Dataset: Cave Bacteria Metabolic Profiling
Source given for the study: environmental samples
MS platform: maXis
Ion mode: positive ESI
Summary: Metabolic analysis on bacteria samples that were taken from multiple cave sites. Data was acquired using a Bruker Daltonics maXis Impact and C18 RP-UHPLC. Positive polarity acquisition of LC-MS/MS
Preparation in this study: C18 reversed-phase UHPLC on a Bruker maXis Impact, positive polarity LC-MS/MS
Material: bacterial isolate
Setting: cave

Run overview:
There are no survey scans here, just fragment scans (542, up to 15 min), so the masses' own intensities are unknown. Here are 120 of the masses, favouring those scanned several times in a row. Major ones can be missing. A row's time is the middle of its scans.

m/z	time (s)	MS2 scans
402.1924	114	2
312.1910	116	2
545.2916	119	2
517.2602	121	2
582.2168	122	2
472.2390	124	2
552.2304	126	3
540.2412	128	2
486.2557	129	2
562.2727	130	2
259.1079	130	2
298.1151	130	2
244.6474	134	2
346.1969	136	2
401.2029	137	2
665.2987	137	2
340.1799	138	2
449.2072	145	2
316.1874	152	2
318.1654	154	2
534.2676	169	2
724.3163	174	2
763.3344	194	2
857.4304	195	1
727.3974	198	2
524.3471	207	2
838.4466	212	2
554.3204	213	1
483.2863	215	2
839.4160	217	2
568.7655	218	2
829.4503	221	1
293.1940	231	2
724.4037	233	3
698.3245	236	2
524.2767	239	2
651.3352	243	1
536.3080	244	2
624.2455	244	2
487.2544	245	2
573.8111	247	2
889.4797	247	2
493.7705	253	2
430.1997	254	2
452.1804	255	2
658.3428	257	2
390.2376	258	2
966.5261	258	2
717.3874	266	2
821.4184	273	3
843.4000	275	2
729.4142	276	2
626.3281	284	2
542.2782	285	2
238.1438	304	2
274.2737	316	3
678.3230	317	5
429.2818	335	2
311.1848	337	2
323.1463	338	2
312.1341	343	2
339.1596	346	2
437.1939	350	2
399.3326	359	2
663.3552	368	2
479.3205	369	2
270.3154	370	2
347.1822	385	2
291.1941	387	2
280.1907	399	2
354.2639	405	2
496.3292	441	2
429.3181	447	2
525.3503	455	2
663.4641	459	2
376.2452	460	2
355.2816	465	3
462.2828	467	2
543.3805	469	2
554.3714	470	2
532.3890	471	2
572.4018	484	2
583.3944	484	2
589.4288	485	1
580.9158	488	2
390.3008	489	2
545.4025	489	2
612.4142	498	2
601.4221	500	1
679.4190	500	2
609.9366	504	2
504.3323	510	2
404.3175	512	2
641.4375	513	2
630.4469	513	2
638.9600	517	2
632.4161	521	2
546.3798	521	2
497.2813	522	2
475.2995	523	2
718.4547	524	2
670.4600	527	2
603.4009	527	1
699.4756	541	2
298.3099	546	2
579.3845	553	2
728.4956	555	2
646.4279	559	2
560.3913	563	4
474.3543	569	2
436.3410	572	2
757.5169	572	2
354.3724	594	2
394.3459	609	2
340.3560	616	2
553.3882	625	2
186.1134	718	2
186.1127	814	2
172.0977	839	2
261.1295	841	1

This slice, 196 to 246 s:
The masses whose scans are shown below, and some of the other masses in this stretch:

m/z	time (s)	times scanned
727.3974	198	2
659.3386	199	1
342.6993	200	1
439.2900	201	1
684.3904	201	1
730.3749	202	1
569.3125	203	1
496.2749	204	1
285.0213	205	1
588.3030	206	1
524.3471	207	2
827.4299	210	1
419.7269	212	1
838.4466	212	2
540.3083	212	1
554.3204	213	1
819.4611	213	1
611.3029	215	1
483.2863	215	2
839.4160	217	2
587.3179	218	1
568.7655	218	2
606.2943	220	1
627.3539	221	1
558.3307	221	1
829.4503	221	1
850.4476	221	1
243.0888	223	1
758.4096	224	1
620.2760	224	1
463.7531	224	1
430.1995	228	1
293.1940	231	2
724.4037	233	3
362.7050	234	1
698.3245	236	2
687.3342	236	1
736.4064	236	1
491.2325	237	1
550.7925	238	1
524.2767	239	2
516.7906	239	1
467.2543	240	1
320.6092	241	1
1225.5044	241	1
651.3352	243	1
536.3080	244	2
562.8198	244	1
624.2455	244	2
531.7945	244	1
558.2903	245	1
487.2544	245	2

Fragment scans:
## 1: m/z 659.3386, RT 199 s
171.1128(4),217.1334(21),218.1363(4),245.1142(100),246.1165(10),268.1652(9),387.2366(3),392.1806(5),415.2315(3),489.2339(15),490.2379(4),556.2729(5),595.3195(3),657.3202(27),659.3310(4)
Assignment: Likely CC(NC(=O)C(N)C(C)C)C(=O)N1CCCC1C(=O)NC(Cc1ccccc1)C(=O)N1CCCC1C(=O)NC(CCC(=O)O)C(=O)O or a close isomer (C32H46N6O9, [M+H]+). Estimated probability 0.79. Class: Carboxylic acids and derivatives.
Fragment ions: 217.1334 = C13H17N2O+; 268.1652 = C13H22N3O3+; 556.2729 = C28H38N5O7+ (C4H9NO2 lost)

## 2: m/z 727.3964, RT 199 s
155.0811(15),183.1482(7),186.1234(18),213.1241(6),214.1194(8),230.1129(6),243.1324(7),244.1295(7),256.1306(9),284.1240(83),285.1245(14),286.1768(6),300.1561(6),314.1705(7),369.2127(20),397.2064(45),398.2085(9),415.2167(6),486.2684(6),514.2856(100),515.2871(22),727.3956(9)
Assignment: Ion formula probably C32H55N8O11+. Estimated probability 0.88.
Fragment ions: 155.0811 = C7H11N2O2+; 183.1482 = C10H19N2O+; 186.1234 = C8H16N3O2+; 213.1241 = C10H17N2O3+; 214.1194 = C9H16N3O3+; 727.3956 = C32H55N8O11+ precursor

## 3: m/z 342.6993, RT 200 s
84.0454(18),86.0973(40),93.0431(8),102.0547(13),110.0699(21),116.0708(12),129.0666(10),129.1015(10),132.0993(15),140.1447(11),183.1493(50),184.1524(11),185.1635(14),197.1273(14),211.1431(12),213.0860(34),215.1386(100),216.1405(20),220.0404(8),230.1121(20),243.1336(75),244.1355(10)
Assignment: Low-mass fragments fit 140.1447 C9H18N+, 116.0708 C5H10NO2+, 102.0547 C4H8NO2+, 86.0973 C5H12N+, 84.0454 C4H6NO+.

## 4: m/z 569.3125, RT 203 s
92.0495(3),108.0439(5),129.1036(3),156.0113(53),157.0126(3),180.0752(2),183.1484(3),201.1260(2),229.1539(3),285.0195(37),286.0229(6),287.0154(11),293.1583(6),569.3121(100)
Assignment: Ion formula probably C24H50NaO13+. This ion alone may not settle the call.

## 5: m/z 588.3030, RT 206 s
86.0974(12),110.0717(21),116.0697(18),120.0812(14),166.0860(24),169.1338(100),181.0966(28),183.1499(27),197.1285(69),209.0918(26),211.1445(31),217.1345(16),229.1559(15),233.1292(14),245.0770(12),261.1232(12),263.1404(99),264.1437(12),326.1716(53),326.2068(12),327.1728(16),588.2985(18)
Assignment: [M+H]+ of C29H41N5O8; a weak lead is CC(C)C(NC(=O)C1CCCN1)C(=O)NC(CCC(=O)O)C(=O)N1CCCC1C(=O)NC(Cc1ccccc1)C(=O)O or something close to it. Estimated probability 0.51.
Ranked candidates for C29H41N5O8 [M+H]+: CC(C)C(NC(=O)C1CCCN1)C(=O)NC(CCC(=O)O)C(=O)N1CCCC1C(=O)NC(Cc1ccccc1)C(=O)O 0.38; CC(C)C(N)C(=O)N1CCCC1C(=O)NC(CCC(=O)O)C(=O)N1CCCC1C(=O)NC(Cc1ccccc1)C(=O)O (in silico) 0.04; something else 0.58
Fragment ions: 86.0974 = C5H12N+; 110.0717 = C5H8N3+; 116.0697 = C5H10NO2+; 120.0812 = C8H10N+; 166.0860 = C9H12NO2+; 169.1338 = C9H17N2O+; 181.0966 = C9H13N2O2+; 183.1499 = C10H19N2O+; 197.1285 = C10H17N2O2+; 209.0918 = C10H13N2O3+; 211.1445 = C11H19N2O2+; 217.1345 = C13H17N2O+; 229.1559 = C11H21N2O3+; 233.1292 = C13H17N2O2+; 245.0770 = C9H13N2O6+; 261.1232 = C14H17N2O3+; 588.2985 = C29H42N5O8+ precursor

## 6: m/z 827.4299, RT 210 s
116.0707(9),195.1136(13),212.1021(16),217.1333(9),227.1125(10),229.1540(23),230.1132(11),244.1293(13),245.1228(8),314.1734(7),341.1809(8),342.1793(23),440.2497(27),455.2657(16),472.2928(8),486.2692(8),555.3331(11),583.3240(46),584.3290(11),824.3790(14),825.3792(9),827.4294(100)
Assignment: Ion C40H59N8O11+, likely [M+H]+ of C40H58N8O11; structure open. A better scan would help confirm this. Estimated probability 0.84.
Fragment ions: 116.0707 = C5H10NO2+; 195.1136 = C10H15N2O2+; 212.1021 = C9H14N3O3+; 217.1333 = C13H17N2O+; 827.4294 = C40H59N8O11+ precursor

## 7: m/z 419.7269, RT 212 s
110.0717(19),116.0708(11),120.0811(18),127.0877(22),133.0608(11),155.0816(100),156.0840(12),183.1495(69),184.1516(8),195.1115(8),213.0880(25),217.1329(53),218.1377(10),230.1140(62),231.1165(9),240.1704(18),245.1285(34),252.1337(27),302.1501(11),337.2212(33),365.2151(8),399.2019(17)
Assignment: Low-mass fragments fit 116.0708 C5H10NO2+.

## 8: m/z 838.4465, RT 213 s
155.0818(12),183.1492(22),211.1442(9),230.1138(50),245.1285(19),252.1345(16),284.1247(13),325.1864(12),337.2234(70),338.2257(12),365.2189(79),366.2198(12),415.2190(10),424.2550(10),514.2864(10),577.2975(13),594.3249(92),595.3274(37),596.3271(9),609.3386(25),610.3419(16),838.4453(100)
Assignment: [M+H]+ of C41H59N9O10; a weak lead is CCC(C)C(NC(=O)C1CCCN1C(=O)CNC(=O)C1CCCN1C(=O)C(Cc1ccccc1)NC(=O)C1CCCN1)C(=O)N1CCCC1C(=O)NC(CC(N)=O)C(=O)O or something close to it. Estimated probability 0.51. Class: Peptidomimetics.
Fragment ions: 155.0818 = C7H11N2O2+; 183.1492 = C10H19N2O+; 211.1442 = C11H19N2O2+; 838.4453 = C41H60N9O10+ precursor

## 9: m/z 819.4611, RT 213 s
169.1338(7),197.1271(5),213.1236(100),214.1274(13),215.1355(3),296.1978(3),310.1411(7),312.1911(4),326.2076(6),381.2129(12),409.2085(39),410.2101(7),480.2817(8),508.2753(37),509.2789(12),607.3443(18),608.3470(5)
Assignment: Ion formula probably C39H63N8O11+. Estimated probability 0.51.
Fragment ions: 169.1338 = C9H17N2O+; 213.1236 = C10H17N2O3+

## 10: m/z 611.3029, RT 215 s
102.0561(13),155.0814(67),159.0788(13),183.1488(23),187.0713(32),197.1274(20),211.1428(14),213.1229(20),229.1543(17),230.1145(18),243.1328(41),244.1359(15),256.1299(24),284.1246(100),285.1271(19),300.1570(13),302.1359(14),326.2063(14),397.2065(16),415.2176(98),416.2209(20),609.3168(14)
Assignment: Low-mass fragments fit 102.0561 C4H8NO2+.

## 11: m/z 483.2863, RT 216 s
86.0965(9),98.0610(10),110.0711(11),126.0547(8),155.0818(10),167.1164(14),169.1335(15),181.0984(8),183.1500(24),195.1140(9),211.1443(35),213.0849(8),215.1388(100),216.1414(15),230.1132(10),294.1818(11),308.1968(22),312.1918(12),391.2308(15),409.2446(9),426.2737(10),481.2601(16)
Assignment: Formula candidates: C28H39N2O5+ 0.21. Low-mass fragments fit 86.0965 C5H12N+.

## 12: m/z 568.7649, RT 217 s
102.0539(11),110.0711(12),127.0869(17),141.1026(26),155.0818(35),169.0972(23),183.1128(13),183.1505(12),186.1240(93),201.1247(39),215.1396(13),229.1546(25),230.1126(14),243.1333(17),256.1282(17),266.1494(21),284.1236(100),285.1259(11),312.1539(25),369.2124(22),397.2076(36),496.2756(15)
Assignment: Low-mass fragments fit 102.0539 C4H8NO2+.

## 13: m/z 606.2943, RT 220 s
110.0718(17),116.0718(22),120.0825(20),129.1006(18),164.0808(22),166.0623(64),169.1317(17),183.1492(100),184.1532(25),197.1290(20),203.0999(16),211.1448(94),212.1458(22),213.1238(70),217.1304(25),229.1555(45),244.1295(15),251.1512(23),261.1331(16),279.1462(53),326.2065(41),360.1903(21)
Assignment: Ion formula probably C30H41N5NaO7+. This ion alone may not settle the call. Estimated probability 0.83.
Fragment ions: 110.0718 = C5H8N3+; 116.0718 = C5H10NO2+; 120.0825 = C8H10N+; 183.1492 = C10H19N2O+; 203.0999 = C6H16N2NaO4+

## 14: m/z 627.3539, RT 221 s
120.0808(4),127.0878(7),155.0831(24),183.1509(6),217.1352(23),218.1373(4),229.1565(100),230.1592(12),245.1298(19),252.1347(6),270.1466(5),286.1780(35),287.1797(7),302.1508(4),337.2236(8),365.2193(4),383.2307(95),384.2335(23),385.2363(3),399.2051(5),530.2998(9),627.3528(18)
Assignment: Ion C32H47N6O7+, likely [M+H]+ of C32H46N6O7; structure open. Estimated probability 0.88. Class: Polypeptides. A better scan would help confirm this.
Ranked candidates for C32H46N6O7 [M+H]+: Isoleucine, L-prolyl-phenylalanyl-prolylglycyl-prolyl-, CCC(C)C(NC(=O)C1CCCN1C(=O)CNC(=O)C1CCCN1C(=O)C(Cc1ccccc1)NC(=O)C1CCCN1)C(=O)O 0.16; CC(C)CC(NC(=O)C1CCCN1C(=O)CNC(=O)C1CCCN1C(=O)C(N)Cc1ccccc1)C(=O)N1CCCC1C(=O)O (in silico) 0.04; something else 0.80
Fragment ions: 127.0878 = C6H11N2O+; 155.0831 = C7H11N2O2+; 183.1509 = C10H19N2O+; 217.1352 = C13H17N2O+; 252.1347 = C12H18N3O3+; 399.2051 = C21H27N4O4+; 530.2998 = C27H40N5O6+ (C5H7NO lost); 627.3528 = C32H47N6O7+ precursor

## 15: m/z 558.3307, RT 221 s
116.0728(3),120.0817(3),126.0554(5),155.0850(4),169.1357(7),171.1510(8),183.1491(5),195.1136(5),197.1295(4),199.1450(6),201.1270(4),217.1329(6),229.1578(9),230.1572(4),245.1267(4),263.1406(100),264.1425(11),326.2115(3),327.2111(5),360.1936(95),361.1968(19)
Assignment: Likely CC(C)C(N)C(=O)NC(C(=O)N1CCCC1C(=O)N1CCCC1C(=O)NC(Cc1ccccc1)C(=O)O)C(C)C or a close isomer (C29H43N5O6, [M+H]+). Estimated probability 0.76. Class: Polypeptides.
Fragment ions: 126.0554 = C6H8NO2+; 155.0850 = C12H11+; 171.1510 = C9H19N2O+; 183.1491 = C10H19N2O+; 195.1136 = C10H15N2O2+; 197.1295 = C10H17N2O2+; 199.1450 = C10H19N2O2+; 217.1329 = C13H17N2O+; 229.1578 = C16H21O+; 360.1936 = C19H26N3O4+ (C10H18N2O2 lost)

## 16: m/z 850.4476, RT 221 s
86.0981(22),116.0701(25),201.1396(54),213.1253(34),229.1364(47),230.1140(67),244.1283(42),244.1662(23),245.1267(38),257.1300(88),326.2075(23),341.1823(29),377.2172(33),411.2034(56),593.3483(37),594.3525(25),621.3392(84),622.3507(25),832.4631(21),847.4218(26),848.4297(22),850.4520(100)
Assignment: Low-mass fragments fit 116.0701 C5H10NO2+, 86.0981 C5H12N+.

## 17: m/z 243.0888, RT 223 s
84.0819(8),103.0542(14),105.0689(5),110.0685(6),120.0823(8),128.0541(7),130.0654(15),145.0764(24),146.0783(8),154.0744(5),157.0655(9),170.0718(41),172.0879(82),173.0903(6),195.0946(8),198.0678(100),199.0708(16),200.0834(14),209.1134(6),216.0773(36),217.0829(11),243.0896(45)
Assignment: Level 3: C12H10N4O2 | [M+H]+ | lumichrome or isomer | c1(=O)[nH]c(=O)c2nc3cc(C)c(C)cc3nc2[nH]1. Belongs to Organoheterocyclic compounds / Pteridines and derivatives.
Fragment ions: 103.0542 = C8H7+ (C4H4N4O2 lost); 130.0654 = C9H8N+ (C3H3N3O2 lost); 145.0764 = C9H9N2+ (C3H2N2O2 lost); 170.0718 = C10H8N3+ (C2H3NO2 lost); 172.0879 = C10H10N3+ (C2HNO2 lost); 198.0678 = C11H8N3O+ (CH3NO lost); 200.0834 = C11H10N3O+ (HNCO lost); 216.0773 = C11H10N3O2+ (HCN lost); 243.0896 = C12H11N4O2+ precursor

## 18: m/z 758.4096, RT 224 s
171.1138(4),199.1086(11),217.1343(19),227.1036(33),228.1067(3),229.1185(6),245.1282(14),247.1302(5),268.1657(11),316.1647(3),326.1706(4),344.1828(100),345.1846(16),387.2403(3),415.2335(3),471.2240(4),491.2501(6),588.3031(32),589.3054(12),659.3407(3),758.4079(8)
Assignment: Ion C37H56N7O10+, likely [M+H]+ of C37H55N7O10; structure open. Estimated probability 0.88. Class: Carboxylic acids and derivatives.
Ranked candidates for C37H55N7O10 [M+H]+: CC(NC(=O)C(N)C(C)C)C(=O)N1CCCC1C(=O)NC(Cc1ccccc1)C(=O)N1CCCC1C(=O)NC(CCC(=O)O)C(=O)NC(C(=O)O)C(C)C (in silico) 0.22; something else 0.78
Fragment ions: 199.1086 = C9H15N2O3+; 217.1343 = C13H17N2O+; 245.1282 = C14H17N2O2+; 268.1657 = C13H22N3O3+; 758.4079 = C37H56N7O10+ precursor

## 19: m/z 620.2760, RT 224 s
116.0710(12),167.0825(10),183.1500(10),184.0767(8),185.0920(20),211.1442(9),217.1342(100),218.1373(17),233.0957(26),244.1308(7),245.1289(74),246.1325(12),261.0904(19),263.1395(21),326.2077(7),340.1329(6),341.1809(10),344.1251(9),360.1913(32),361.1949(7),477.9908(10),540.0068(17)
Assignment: Ion C29H42N5O8S+, likely [M+H]+ of C29H41N5O8S; structure open. Estimated probability 0.98. Class: Polypeptides.
Ranked candidates for C29H41N5O8S [M+H]+: CSCCC(NC(=O)C(N)CCC(=O)O)C(=O)N1CCCC1C(=O)NC(Cc1ccccc1)C(=O)N1CCCC1C(=O)O (in silico) 0.23; something else 0.77
Fragment ions: 116.0710 = C5H10NO2+; 167.0825 = C8H11N2O2+; 183.1500 = C10H19N2O+; 185.0920 = C8H13N2O3+; 211.1442 = C11H19N2O2+; 217.1342 = C13H17N2O+; 245.1289 = C14H17N2O2+

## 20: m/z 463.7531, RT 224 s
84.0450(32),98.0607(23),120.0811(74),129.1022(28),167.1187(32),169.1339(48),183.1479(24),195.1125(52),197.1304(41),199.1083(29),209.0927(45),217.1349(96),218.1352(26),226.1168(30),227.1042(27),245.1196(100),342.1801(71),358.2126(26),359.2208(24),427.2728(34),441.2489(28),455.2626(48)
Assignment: Low-mass fragments fit 84.0450 C4H6NO+.

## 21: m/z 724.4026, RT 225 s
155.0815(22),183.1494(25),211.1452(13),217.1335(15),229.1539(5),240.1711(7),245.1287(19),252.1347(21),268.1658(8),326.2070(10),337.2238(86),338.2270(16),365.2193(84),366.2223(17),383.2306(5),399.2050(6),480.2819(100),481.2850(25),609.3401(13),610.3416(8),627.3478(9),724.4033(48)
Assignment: Ion C37H54N7O8+, likely [M+H]+ of C37H53N7O8; structure open. Estimated probability 0.99. Class: Polypeptides.
Ranked candidates for C37H53N7O8 [M+H]+: CCC(C)C(NC(=O)C1CCCN1C(=O)CNC(=O)C1CCCN1C(=O)C(Cc1ccccc1)NC(=O)C1CCCN1)C(=O)N1CCCC1C(=O)O (in silico) 0.15; CC(C)CC(NC(=O)C1CCCN1C(=O)CNC(=O)C1CCCN1C(=O)C(Cc1ccccc1)NC(=O)C1CCCN1)C(=O)N1CCCC1C(=O)O (in silico) 0.03; something else 0.82
Fragment ions: 155.0815 = C7H11N2O2+; 183.1494 = C10H19N2O+; 211.1452 = C11H19N2O2+; 217.1335 = C13H17N2O+; 229.1539 = C11H21N2O3+; 240.1711 = C12H22N3O2+; 245.1287 = C14H17N2O2+; 252.1347 = C12H18N3O3+; 268.1658 = C13H22N3O3+; 627.3478 = C32H47N6O7+ (C5H7NO lost); 724.4033 = C37H54N7O8+ precursor

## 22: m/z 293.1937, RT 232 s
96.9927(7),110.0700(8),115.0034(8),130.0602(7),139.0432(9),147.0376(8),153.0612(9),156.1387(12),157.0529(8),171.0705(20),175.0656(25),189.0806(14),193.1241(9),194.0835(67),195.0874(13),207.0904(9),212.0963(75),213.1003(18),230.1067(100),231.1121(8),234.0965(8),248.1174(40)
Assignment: Not annotated.

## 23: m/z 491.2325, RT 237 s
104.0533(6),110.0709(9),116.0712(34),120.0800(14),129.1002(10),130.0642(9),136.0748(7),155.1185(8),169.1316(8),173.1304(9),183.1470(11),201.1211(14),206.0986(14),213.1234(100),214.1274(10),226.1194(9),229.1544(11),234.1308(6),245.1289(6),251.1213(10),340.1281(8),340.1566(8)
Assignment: Low-mass fragments fit 116.0712 C5H10NO2+.

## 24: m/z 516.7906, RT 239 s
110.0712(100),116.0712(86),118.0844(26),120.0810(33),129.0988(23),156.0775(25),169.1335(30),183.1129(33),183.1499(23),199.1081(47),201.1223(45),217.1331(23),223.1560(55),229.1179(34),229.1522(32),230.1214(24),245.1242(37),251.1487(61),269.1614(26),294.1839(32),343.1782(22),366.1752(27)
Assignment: Low-mass fragments fit 116.0712 C5H10NO2+.

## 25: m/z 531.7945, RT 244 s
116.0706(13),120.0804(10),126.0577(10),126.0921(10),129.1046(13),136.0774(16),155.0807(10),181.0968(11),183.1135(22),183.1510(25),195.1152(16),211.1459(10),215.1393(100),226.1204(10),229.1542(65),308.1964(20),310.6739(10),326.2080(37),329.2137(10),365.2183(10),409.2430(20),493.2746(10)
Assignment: Low-mass fragments fit 116.0706 C5H10NO2+.

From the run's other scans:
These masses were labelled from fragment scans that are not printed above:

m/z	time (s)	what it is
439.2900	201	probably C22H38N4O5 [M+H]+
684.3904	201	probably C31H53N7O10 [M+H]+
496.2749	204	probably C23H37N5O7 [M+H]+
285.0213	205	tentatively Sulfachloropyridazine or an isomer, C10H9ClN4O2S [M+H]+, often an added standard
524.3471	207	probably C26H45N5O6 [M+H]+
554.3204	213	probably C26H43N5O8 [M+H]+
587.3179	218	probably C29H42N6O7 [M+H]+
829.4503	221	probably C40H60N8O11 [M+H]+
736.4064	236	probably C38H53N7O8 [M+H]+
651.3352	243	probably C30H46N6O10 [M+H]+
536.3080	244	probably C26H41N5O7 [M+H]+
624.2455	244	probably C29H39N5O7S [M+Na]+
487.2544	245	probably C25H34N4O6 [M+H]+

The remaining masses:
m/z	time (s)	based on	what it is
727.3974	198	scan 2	tentatively C32H55N8O11+
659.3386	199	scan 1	likely CC(NC(=O)C(N)C(C)C)C(=O)N1CCCC1C(=O)NC(Cc1ccccc1)C(=O)N1CCCC1C(=O)NC(CCC(=O)O)C(=O)O or an isomer, C32H46N6O9 [M+H]+
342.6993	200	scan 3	no label
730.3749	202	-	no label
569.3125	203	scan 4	tentatively C24H50NaO13+
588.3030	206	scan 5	tentatively CC(C)C(NC(=O)C1CCCN1)C(=O)NC(CCC(=O)O)C(=O)N1CCCC1C(=O)NC(Cc1ccccc1)C(=O)O or an isomer, C29H41N5O8 [M+H]+
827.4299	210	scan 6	probably C40H58N8O11 [M+H]+
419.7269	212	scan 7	no label
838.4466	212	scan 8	tentatively CCC(C)C(NC(=O)C1CCCN1C(=O)CNC(=O)C1CCCN1C(=O)C(Cc1ccccc1)NC(=O)C1CCCN1)C(=O)N1CCCC1C(=O)NC(CC(N)=O)C(=O)O or an isomer, C41H59N9O10 [M+H]+
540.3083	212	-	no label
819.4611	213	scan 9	tentatively C39H63N8O11+
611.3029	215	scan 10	no label
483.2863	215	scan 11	no label
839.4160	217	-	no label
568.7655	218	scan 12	no label
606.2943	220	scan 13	tentatively C30H41N5NaO7+
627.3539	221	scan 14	probably C32H46N6O7 [M+H]+
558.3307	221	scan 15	likely CC(C)C(N)C(=O)NC(C(=O)N1CCCC1C(=O)N1CCCC1C(=O)NC(Cc1ccccc1)C(=O)O)C(C)C or an isomer, C29H43N5O6 [M+H]+
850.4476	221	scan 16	no label
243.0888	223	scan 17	tentatively lumichrome or an isomer, C12H10N4O2 [M+H]+
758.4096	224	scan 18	probably C37H55N7O10 [M+H]+
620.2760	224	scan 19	probably C29H41N5O8S [M+H]+
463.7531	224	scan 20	no label
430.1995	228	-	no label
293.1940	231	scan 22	no label
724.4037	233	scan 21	probably C37H53N7O8 [M+H]+
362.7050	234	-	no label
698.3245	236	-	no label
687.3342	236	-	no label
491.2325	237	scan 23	no label
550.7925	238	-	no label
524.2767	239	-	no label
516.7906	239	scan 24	no label
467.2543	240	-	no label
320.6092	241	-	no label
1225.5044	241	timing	probably [2M+Na]+ of the molecule that gives 624.2455 (C29H39N5O7S)
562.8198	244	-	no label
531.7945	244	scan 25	no label
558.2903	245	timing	probably [M+Na]+ of the molecule that gives 536.3080 (C26H41N5O7)

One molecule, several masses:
- At 244 s, 2 masses probably come from one molecule, C26H41N5O7: 536.3080 [M+H]+ and 558.2903 [M+Na]+.
- At 244 s, 2 masses probably come from one molecule, C29H39N5O7S: 624.2455 [M+Na]+ and 1225.5044 [2M+Na]+.